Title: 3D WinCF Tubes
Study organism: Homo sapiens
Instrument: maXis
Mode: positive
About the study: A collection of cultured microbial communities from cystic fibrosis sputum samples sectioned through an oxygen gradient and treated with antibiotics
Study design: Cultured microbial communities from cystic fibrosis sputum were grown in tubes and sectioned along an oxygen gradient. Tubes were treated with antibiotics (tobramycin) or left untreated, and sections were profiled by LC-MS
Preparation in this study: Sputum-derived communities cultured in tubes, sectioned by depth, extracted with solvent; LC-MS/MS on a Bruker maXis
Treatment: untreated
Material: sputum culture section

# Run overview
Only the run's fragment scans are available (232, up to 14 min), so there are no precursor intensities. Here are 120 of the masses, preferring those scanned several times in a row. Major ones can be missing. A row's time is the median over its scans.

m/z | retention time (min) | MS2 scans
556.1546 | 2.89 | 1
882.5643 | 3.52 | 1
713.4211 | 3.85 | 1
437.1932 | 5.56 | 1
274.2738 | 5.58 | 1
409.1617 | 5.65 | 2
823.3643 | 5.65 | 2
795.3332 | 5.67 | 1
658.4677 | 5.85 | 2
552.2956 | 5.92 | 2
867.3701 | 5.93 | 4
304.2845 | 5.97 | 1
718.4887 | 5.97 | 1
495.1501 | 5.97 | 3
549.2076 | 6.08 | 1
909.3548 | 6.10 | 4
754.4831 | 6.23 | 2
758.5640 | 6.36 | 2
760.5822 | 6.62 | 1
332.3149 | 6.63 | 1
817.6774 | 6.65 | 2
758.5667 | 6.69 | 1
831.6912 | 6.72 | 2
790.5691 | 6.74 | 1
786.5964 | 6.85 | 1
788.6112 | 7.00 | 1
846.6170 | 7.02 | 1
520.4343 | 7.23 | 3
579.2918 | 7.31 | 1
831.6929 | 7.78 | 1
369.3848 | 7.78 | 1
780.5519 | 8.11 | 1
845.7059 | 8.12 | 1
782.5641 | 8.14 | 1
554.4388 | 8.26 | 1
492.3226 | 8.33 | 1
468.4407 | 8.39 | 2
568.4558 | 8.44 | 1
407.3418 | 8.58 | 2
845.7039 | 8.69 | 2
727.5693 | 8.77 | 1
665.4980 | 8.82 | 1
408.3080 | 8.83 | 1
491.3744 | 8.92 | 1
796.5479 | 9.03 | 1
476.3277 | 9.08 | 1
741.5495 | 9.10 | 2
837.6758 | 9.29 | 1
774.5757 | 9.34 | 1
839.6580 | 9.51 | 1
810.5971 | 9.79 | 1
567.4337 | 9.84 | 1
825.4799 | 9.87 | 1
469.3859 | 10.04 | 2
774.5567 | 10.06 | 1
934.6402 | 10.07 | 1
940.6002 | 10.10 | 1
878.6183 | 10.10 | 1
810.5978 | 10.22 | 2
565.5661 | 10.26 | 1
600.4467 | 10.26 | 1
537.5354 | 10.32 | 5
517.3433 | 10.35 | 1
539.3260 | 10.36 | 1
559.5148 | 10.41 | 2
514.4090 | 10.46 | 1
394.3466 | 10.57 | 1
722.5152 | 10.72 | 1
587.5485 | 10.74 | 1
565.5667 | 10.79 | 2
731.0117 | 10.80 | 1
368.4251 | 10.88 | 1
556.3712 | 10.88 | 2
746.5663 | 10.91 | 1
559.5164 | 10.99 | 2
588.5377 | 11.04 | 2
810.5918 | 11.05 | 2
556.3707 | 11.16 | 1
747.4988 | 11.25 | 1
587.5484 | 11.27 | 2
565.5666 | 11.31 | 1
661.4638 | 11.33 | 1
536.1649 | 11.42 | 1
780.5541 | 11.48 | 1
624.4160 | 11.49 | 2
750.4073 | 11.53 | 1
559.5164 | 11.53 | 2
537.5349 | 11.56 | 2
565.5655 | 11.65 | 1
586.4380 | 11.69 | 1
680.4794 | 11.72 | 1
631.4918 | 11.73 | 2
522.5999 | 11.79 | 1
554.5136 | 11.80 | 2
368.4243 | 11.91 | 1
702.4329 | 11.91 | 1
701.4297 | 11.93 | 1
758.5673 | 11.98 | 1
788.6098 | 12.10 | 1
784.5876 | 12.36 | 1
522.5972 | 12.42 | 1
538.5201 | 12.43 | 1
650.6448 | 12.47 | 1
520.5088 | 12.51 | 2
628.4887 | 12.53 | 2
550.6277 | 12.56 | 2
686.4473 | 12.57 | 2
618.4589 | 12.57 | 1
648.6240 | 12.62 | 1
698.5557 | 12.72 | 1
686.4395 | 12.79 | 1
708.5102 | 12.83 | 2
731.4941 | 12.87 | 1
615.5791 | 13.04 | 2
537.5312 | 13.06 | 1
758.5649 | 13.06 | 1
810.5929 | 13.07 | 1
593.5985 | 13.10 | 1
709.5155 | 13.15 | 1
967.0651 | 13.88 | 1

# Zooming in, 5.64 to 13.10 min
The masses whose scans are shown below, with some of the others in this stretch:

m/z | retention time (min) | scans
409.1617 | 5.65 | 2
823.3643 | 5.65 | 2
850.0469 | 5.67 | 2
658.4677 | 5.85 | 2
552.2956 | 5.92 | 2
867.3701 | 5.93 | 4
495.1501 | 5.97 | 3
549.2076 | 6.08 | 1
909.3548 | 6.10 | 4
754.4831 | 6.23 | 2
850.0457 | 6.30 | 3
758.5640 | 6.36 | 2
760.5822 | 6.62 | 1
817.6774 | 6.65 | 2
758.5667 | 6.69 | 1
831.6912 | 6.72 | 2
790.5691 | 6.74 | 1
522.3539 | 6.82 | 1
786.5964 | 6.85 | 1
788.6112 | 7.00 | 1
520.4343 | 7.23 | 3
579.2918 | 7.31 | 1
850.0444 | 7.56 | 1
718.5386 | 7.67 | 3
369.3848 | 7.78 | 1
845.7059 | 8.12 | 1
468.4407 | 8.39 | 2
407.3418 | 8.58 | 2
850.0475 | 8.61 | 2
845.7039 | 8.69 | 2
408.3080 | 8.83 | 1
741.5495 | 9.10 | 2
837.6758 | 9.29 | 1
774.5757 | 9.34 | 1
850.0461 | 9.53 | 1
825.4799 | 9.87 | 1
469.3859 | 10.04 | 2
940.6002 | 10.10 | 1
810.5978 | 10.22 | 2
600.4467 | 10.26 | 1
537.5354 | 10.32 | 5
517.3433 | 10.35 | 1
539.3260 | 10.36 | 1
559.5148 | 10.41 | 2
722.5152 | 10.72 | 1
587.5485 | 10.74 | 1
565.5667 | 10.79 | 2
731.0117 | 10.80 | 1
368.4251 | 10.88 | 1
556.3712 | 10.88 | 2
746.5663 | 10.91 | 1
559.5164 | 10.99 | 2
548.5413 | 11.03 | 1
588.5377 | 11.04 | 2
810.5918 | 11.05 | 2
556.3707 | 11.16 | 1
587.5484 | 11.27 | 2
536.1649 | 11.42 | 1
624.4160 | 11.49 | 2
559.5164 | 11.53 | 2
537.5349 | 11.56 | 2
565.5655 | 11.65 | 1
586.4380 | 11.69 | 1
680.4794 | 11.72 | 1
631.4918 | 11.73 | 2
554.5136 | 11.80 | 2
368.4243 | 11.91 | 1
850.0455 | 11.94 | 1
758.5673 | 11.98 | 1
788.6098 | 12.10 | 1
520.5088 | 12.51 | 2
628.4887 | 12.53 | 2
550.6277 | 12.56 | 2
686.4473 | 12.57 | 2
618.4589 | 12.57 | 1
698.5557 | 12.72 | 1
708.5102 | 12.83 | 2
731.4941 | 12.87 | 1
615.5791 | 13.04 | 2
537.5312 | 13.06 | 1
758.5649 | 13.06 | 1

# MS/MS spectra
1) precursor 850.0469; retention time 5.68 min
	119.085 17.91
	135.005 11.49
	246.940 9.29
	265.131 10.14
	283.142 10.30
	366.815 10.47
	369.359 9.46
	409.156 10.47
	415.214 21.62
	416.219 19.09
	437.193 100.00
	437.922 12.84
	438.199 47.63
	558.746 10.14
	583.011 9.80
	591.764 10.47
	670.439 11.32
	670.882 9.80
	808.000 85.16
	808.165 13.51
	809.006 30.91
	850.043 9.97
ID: Precursor loses C3H6 to 808.000. By mass alone: 119.085 C9H11+.

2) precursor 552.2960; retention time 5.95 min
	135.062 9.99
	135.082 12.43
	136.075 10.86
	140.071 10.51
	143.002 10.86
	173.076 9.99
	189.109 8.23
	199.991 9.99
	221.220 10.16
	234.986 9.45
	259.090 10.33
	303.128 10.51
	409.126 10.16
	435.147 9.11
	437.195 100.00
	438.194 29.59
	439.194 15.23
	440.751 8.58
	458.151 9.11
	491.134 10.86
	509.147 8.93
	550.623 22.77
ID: By mass alone: 140.071 C7H10NO2+.

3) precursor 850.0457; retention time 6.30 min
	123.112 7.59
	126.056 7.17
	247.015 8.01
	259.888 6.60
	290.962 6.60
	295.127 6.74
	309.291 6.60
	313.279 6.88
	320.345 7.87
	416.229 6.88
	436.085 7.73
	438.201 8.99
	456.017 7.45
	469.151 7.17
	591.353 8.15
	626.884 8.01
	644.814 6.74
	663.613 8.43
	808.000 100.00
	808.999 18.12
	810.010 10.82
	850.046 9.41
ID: Precursor loses C3H6 to 808.000. By mass alone: 126.056 C6H8NO2+.

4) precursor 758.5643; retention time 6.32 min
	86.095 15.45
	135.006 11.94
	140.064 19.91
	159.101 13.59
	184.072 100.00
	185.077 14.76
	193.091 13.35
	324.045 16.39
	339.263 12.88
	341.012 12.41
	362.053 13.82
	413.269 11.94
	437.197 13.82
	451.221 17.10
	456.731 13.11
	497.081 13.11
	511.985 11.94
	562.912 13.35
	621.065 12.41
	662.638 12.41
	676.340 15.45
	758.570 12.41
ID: Ion formula probably C42H81NO8P+.

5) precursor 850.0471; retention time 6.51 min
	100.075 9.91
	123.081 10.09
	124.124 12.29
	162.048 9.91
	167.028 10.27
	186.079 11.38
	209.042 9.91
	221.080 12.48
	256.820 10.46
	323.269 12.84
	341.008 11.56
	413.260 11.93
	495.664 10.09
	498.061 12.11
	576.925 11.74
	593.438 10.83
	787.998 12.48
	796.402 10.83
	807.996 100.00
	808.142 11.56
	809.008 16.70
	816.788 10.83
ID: Precursor loses C3H6 to 807.996. By mass alone: 123.081 C8H11O+.

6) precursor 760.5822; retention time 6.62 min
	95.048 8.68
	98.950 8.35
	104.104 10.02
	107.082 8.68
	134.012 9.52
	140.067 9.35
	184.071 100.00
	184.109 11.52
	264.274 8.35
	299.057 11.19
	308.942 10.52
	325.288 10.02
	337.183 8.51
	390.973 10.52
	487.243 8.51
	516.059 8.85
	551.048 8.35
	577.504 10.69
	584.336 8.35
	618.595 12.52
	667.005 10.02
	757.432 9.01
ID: Lipid: PC 34:1 (C42H82NO8P, [M+H]+).
Fragment ions:
95.048 C6H7O+
184.109 C6H19NO3P+
325.288 C24H37+

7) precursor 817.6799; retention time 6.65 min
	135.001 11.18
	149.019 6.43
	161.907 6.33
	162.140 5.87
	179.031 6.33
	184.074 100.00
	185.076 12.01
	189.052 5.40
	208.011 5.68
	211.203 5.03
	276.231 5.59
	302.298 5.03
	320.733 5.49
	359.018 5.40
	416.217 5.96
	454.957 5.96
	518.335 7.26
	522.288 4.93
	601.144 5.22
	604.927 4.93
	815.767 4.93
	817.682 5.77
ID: A weak lead: PC O-38:2, C46H90NO7P, [M+NH4]+. Estimated probability 0.57.
Fragment ions:
189.052 C4H14O6P+
211.203 C14H27O+
276.231 C18H30NO+
416.217 C20H35NO6P+
817.682 C46H94N2O7P+ (precursor)

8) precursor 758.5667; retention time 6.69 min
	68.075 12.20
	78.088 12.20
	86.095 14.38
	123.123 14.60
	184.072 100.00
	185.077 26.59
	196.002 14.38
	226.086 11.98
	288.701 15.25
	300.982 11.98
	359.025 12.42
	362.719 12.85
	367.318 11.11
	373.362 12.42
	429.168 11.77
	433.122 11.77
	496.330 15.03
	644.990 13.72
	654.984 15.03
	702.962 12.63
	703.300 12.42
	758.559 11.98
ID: Fragments are those of a phosphatidylcholine. Mass fits PC 34:2, C42H80NO8P, as [M+H]+. Only the total of carbons and double bonds is known.
Fragment ions:
86.095 C5H12N+
226.086 C14H12NO2+
367.318 C23H43O3+
758.559 C42H81NO8P+ (precursor)

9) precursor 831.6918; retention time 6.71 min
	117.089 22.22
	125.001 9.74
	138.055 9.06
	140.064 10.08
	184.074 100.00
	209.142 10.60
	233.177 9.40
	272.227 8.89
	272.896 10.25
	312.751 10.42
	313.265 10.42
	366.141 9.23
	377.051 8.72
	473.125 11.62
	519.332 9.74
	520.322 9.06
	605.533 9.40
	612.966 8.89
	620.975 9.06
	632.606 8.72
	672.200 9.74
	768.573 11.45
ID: Ion formula probably C47H96N2O7P+. A better scan would help confirm this. Estimated probability 0.72.
Fragment ions:
125.001 C2H6O4P+
138.055 C7H8NO2+

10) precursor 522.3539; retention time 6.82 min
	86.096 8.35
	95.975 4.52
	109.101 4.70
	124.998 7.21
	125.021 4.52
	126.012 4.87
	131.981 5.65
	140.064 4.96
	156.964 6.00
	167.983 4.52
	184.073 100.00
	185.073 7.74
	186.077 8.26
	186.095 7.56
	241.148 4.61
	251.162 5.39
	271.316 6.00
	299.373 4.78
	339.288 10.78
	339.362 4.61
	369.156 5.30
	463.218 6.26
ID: Ion formula C26H53NO7P+; adduct and structure open. Estimated probability 0.98. Class: Glycerophospholipids.
Fragment ions:
86.096 C5H12N+
109.101 C8H13+
251.162 C15H23O3+
339.288 C21H39O3+
339.362 C23H47O+

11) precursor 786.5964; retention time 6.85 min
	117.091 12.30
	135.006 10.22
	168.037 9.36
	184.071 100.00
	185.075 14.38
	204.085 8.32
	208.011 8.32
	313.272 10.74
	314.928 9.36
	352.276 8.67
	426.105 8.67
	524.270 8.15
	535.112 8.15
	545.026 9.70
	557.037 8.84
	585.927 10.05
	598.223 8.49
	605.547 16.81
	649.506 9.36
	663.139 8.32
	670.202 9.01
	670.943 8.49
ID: PC 36:2, C44H84NO8P, [M+H]+; phosphatidylcholine by its class-specific fragments. Only the total of carbons and double bonds is known.
Fragment ions:
117.091 C6H13O2+
204.085 C8H14NO5+
313.272 C19H37O3+
605.547 C39H73O4+

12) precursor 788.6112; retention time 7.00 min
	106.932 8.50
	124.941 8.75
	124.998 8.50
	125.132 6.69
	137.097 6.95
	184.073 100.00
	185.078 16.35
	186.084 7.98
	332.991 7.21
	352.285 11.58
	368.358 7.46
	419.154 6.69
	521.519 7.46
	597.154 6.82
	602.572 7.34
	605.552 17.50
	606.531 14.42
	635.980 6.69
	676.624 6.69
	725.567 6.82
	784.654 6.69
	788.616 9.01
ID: [M+H]+ of PC 36:1, C44H86NO8P (rule-based lipid annotation).
Fragment ions:
124.998 C2H6O4P+
125.132 C9H17+
352.285 C21H38NO3+
605.552 C39H73O4+
676.624 C43H82NO4+
788.616 C44H87NO8P+ (precursor)

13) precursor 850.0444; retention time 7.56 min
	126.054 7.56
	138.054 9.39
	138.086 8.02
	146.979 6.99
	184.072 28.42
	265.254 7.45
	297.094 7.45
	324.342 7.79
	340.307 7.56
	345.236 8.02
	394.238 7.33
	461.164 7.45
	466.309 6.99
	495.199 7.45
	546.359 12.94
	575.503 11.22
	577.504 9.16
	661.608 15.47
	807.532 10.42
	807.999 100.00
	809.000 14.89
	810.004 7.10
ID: Precursor loses C3H6 to 807.999.

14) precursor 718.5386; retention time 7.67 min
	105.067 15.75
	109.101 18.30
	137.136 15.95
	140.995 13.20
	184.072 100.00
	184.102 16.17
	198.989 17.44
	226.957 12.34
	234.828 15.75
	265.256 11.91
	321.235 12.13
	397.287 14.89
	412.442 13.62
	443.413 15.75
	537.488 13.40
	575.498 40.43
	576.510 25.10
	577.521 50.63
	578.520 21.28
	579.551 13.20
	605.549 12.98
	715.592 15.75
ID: Ion formula probably C39H77NO8P+. Estimated probability 0.84.
Fragment ions:
109.101 C8H13+
140.995 C2H6O5P+
397.287 C23H42O3P+
537.488 C34H65O4+
576.510 C33H71NO4P+
577.521 C37H69O4+

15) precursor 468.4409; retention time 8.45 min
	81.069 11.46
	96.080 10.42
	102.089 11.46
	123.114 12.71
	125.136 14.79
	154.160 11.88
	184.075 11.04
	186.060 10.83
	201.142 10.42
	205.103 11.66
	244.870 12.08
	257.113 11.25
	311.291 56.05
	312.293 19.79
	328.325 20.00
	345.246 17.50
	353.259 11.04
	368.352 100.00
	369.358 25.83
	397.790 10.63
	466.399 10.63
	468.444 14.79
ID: Ion formula probably C29H58NO3+.

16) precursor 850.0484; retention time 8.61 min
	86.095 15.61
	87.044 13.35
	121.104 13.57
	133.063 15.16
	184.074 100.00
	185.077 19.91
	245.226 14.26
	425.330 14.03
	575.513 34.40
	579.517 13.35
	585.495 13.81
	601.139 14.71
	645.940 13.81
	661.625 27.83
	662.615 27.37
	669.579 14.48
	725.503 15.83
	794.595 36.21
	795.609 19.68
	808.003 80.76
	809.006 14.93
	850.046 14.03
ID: Precursor loses C3H6 to 808.003. By mass alone: 87.044 C4H7O2+, 86.095 C5H12N+.

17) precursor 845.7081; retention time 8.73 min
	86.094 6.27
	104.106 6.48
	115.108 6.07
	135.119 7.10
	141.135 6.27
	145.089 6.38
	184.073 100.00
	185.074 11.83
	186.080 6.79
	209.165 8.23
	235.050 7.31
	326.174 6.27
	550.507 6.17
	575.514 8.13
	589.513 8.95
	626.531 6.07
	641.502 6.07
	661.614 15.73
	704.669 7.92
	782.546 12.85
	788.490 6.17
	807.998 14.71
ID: Ion formula probably C48H98N2O7P+. Estimated probability 0.74.
Fragment ions:
104.106 C5H14NO+
575.514 C34H72O4P+
661.614 C43H81O4+
704.669 C42H91NO4P+

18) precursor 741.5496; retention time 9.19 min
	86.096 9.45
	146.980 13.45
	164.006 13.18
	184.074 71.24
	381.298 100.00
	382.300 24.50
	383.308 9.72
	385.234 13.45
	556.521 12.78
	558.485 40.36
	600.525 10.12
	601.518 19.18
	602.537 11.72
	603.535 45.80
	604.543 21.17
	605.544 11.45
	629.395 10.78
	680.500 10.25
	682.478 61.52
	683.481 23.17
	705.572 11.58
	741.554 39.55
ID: Ion formula probably C39H79N2NaO7P+. Estimated probability 0.57.
Fragment ions:
86.096 C5H12N+
164.006 C2H8NNaO4P+
604.543 C35H75NO4P+
680.500 C37H72NNaO6P+ (loss of C2H7NO)
682.478 C36H70NNaO7P+ (loss of C3H9N)
741.554 C39H79N2NaO7P+ (precursor)

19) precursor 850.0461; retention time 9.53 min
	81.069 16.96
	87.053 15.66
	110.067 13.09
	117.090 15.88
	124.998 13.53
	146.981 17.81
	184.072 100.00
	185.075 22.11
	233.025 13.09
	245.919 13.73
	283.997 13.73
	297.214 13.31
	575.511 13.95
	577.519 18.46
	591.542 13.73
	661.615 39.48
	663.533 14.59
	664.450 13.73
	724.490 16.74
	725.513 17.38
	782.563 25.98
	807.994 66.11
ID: Precursor loses C3H6 to 807.994.

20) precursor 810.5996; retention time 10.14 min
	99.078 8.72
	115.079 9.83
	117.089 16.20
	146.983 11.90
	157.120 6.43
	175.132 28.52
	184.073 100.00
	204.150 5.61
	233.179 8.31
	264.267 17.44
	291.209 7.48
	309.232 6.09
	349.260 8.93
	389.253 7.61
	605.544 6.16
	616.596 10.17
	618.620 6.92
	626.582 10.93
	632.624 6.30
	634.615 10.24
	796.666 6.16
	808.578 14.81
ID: Ion C46H85NO8P+, likely [M+H]+ of C46H84NO8P; structure open. Estimated probability 0.96.
Fragment ions:
117.089 C6H13O2+
146.983 C4H4O4P+
175.132 C9H19O3+
264.267 C18H34N+

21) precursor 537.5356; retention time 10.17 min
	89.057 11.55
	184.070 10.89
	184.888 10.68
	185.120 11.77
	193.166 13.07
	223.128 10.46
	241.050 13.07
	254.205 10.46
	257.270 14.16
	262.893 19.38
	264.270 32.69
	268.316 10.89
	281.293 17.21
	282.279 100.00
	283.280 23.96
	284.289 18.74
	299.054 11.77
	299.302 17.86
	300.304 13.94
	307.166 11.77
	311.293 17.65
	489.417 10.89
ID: Ion formula probably C34H69N2O2+. This spectrum alone may not be enough to confirm it.

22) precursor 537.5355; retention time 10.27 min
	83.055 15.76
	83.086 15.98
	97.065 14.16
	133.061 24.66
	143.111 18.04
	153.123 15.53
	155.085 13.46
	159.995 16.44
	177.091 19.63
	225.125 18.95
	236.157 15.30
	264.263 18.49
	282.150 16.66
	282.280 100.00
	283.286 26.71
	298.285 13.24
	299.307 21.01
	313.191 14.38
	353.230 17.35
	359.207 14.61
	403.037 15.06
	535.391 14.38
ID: Ion formula C34H69N2O2+; adduct and structure open. A better scan would help confirm this.

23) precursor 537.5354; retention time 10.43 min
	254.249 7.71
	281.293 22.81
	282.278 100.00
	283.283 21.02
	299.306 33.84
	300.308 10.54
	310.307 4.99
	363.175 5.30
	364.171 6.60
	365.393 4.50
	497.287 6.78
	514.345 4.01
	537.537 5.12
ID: [M+H]+ of C34H68N2O2; a weak lead is N-[2-(hexadecanoylamino)ethyl]hexadecanamide, CCCCCCCCCCCCCCCC(=O)NCCNC(=O)CCCCCCCCCCCCCCC or something close to it. A better scan would help confirm this. Estimated probability 0.50.
Structure candidates for C34H68N2O2 [M+H]+, most likely first:
N-[2-(hexadecanoylamino)ethyl]hexadecanamide, CCCCCCCCCCCCCCCC(=O)NCCNC(=O)CCCCCCCCCCCCCCC, p=0.32
none of these, p=0.68
Fragment ions:
281.293 C18H37N2+
282.278 C18H36NO+
299.306 C18H39N2O+
310.307 C20H40NO+
537.537 C34H69N2O2+ (precursor)

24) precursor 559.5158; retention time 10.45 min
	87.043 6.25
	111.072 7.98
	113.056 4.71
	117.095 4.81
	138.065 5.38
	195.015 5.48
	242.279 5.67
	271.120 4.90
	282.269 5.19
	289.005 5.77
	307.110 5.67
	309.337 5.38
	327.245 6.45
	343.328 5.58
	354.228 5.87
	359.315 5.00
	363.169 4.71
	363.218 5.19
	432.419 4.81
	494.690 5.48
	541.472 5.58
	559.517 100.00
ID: Ion formula probably C34H68N2NaO2+. This ion alone may not settle the call.

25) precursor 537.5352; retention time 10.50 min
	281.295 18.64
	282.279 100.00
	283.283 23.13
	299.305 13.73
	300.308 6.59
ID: [M+H]+ of C34H68N2O2; a weak lead is N-[2-(hexadecanoylamino)ethyl]hexadecanamide, CCCCCCCCCCCCCCCC(=O)NCCNC(=O)CCCCCCCCCCCCCCC or something close to it. Estimated probability 0.66.
Fragment ions:
281.295 C18H37N2+
282.279 C18H36NO+
299.305 C18H39N2O+

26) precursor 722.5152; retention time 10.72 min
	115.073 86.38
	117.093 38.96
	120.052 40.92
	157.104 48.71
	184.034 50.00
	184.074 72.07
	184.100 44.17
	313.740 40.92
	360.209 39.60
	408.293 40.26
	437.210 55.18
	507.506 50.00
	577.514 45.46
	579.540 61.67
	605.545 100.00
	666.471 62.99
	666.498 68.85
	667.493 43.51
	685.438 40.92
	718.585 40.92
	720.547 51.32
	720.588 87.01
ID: Level 4: C41H73NO7P+.
Fragment ions:
437.210 C23H34O6P+
577.514 C37H69O4+
605.545 C39H73O4+

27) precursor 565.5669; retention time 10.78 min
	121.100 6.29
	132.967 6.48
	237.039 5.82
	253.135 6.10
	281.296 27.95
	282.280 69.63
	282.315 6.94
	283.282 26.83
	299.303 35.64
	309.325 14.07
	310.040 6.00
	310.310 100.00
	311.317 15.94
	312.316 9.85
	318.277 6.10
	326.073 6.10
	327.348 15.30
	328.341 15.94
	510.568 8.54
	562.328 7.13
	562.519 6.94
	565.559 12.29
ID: [M+H]+ of C36H72N2O2; a weak lead is N-[2-(hexadecanoylamino)ethyl]octadecanamide, CCCCCCCCCCCCCCCCCC(=O)NCCNC(=O)CCCCCCCCCCCCCCC or something close to it. Estimated probability 0.67.
Fragment ions:
121.100 C9H13+
281.296 C18H37N2+
282.280 C18H36NO+
282.315 C19H40N+
299.303 C18H39N2O+
309.325 C20H41N2+
310.310 C20H40NO+
565.559 C36H73N2O2+ (precursor)

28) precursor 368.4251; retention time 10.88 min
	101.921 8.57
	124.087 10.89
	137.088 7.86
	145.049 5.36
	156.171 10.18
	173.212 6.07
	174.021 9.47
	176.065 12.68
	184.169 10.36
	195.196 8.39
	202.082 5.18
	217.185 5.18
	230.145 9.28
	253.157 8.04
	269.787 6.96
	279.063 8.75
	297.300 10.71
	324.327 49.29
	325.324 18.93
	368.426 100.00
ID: Ion formula probably C25H54N+. Some main peaks are unassigned, so the spectrum may be mixed.

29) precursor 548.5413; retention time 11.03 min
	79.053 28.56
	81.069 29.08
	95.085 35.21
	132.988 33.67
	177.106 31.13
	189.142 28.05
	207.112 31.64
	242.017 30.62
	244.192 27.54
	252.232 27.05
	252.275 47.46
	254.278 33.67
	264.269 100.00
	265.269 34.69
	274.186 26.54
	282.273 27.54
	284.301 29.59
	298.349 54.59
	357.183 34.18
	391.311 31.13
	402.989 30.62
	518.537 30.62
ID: Cer 18:1;O2/18:0, C36H71NO3, [M+H-H2O]+; ceramide by its class-specific fragments.
Fragment ions:
79.053 C6H7+
81.069 C6H9+
95.085 C7H11+
252.232 C16H30NO+
264.269 C18H34N+

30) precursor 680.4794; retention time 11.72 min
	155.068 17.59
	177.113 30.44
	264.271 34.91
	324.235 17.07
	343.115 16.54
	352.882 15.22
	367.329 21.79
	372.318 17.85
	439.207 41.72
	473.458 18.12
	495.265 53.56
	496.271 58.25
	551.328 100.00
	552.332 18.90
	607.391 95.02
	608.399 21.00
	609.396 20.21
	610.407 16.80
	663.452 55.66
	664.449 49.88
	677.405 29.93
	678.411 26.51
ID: Ion formula probably C42H67NO4P+. This spectrum alone may not be enough to confirm it.

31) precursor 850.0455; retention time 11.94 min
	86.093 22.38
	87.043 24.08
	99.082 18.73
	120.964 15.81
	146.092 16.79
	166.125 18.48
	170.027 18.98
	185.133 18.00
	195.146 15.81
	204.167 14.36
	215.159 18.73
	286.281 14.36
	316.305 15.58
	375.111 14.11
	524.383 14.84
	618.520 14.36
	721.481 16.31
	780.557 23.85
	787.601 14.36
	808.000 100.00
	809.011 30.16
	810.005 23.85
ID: Precursor loses C3H6 to 808.000. By mass alone: 87.043 C4H7O2+.

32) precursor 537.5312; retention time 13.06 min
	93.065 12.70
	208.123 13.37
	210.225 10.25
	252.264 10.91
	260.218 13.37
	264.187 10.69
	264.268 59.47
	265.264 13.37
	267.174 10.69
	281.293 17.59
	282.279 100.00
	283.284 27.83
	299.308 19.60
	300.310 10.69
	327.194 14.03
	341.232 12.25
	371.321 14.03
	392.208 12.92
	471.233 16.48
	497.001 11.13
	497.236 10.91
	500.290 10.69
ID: Candidate ion formulas, none certain: C34H69N2O2+ 0.09.

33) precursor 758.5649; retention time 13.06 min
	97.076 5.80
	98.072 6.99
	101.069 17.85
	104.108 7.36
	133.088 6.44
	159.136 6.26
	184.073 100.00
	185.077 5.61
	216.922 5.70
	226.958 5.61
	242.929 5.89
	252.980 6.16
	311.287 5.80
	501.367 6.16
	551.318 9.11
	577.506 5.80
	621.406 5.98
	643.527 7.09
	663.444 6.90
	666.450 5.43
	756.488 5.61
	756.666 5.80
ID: Ion C42H81NO8P+, likely [M+H]+ of C42H80NO8P; structure open. Estimated probability 0.90. Class: Glycerophospholipids.
Fragment ions:
104.108 C5H14NO+
159.136 C9H19O2+
501.367 C28H54O5P+
643.527 C41H71O5+

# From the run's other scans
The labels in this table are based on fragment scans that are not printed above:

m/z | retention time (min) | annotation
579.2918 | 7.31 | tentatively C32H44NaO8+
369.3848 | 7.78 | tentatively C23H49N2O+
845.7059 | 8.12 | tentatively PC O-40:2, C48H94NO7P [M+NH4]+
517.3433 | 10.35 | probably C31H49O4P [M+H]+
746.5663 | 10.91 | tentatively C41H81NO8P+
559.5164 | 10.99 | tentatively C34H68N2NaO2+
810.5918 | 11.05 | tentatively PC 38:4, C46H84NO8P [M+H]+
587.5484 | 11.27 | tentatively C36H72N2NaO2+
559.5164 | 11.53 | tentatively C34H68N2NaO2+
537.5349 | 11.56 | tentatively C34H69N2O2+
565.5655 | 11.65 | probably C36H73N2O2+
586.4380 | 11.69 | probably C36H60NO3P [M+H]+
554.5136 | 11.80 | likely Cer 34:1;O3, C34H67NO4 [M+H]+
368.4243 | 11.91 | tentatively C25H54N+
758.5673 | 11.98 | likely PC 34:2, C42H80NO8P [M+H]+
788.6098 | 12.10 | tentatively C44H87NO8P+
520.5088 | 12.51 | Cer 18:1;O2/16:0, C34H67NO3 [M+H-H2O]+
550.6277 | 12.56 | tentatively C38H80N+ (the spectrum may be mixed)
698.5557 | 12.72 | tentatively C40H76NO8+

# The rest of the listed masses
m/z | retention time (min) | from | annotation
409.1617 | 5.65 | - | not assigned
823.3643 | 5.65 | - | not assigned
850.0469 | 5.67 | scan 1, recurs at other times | not assigned (perhaps background, or a peak's tail)
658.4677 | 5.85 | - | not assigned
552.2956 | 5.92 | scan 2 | not assigned
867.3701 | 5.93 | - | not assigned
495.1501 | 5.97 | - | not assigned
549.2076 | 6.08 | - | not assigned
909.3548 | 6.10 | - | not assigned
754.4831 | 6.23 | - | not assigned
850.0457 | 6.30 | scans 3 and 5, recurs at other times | not assigned (perhaps background, or a peak's tail)
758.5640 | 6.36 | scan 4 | tentatively C42H81NO8P+
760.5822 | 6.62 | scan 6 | PC 34:1, C42H82NO8P [M+H]+
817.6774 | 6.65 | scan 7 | tentatively PC O-38:2, C46H90NO7P [M+NH4]+
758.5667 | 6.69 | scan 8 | PC 34:2, C42H80NO8P [M+H]+
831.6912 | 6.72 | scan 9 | tentatively C47H96N2O7P+
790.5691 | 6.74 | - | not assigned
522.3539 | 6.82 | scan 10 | C26H53NO7P+
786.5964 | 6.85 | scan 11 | PC 36:2, C44H84NO8P [M+H]+
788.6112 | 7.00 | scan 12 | PC 36:1, C44H86NO8P [M+H]+
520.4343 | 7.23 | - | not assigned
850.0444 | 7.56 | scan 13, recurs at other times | not assigned (perhaps background, or a peak's tail)
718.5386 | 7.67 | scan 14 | tentatively C39H77NO8P+
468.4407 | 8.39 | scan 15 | tentatively C29H58NO3+
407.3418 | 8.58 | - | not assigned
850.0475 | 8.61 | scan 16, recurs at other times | not assigned (perhaps background, or a peak's tail)
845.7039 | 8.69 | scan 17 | tentatively C48H98N2O7P+
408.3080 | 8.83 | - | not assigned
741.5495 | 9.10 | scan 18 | tentatively C39H79N2NaO7P+
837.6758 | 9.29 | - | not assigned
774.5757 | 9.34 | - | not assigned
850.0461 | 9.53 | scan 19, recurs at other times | not assigned (perhaps background, or a peak's tail)
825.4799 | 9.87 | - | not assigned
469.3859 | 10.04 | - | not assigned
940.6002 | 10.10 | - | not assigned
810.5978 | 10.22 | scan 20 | probably C46H84NO8P [M+H]+
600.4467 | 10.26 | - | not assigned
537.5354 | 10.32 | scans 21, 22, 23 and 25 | tentatively N-[2-(hexadecanoylamino)ethyl]hexadecanamide or an isomer, C34H68N2O2 [M+H]+, usually a lab contaminant
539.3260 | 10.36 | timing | probably [M+Na]+ of the molecule that gives 517.3433 (C31H49O4P)
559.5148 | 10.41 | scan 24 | tentatively C34H68N2NaO2+
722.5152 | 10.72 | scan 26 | C41H73NO7P+
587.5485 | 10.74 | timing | probably [M+Na]+ of the molecule that gives 565.5667 (tentatively N-[2-(hexadecanoylamino)ethyl]octadecanamide or an isomer), usually a lab contaminant
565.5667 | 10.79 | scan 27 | tentatively N-[2-(hexadecanoylamino)ethyl]octadecanamide or an isomer, C36H72N2O2 [M+H]+, usually a lab contaminant
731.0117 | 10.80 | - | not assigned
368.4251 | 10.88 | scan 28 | tentatively C25H54N+ (the spectrum may be mixed)
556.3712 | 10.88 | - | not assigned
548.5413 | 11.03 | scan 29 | Cer 18:1;O2/18:0, C36H71NO3 [M+H-H2O]+
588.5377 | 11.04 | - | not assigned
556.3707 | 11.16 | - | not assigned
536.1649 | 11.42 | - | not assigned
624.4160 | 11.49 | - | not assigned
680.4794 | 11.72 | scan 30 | tentatively C42H67NO4P+
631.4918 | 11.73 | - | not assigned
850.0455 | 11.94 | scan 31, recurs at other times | not assigned (perhaps background, or a peak's tail)
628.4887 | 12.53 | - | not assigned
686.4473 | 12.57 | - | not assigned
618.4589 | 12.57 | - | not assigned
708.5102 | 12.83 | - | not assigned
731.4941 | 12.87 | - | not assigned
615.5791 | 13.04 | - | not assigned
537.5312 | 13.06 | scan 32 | not assigned
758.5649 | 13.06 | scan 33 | probably C42H80NO8P [M+H]+

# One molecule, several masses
- At 10.35 min, 2 masses probably come from one molecule, C31H49O4P: 517.3433 [M+H]+ and 539.3260 [M+Na]+.
- At 10.79 min, 2 masses probably come from one molecule, tentatively N-[2-(hexadecanoylamino)ethyl]octadecanamide or an isomer (C36H72N2O2), usually a lab contaminant: 565.5667 [M+H]+ and 587.5485 [M+Na]+.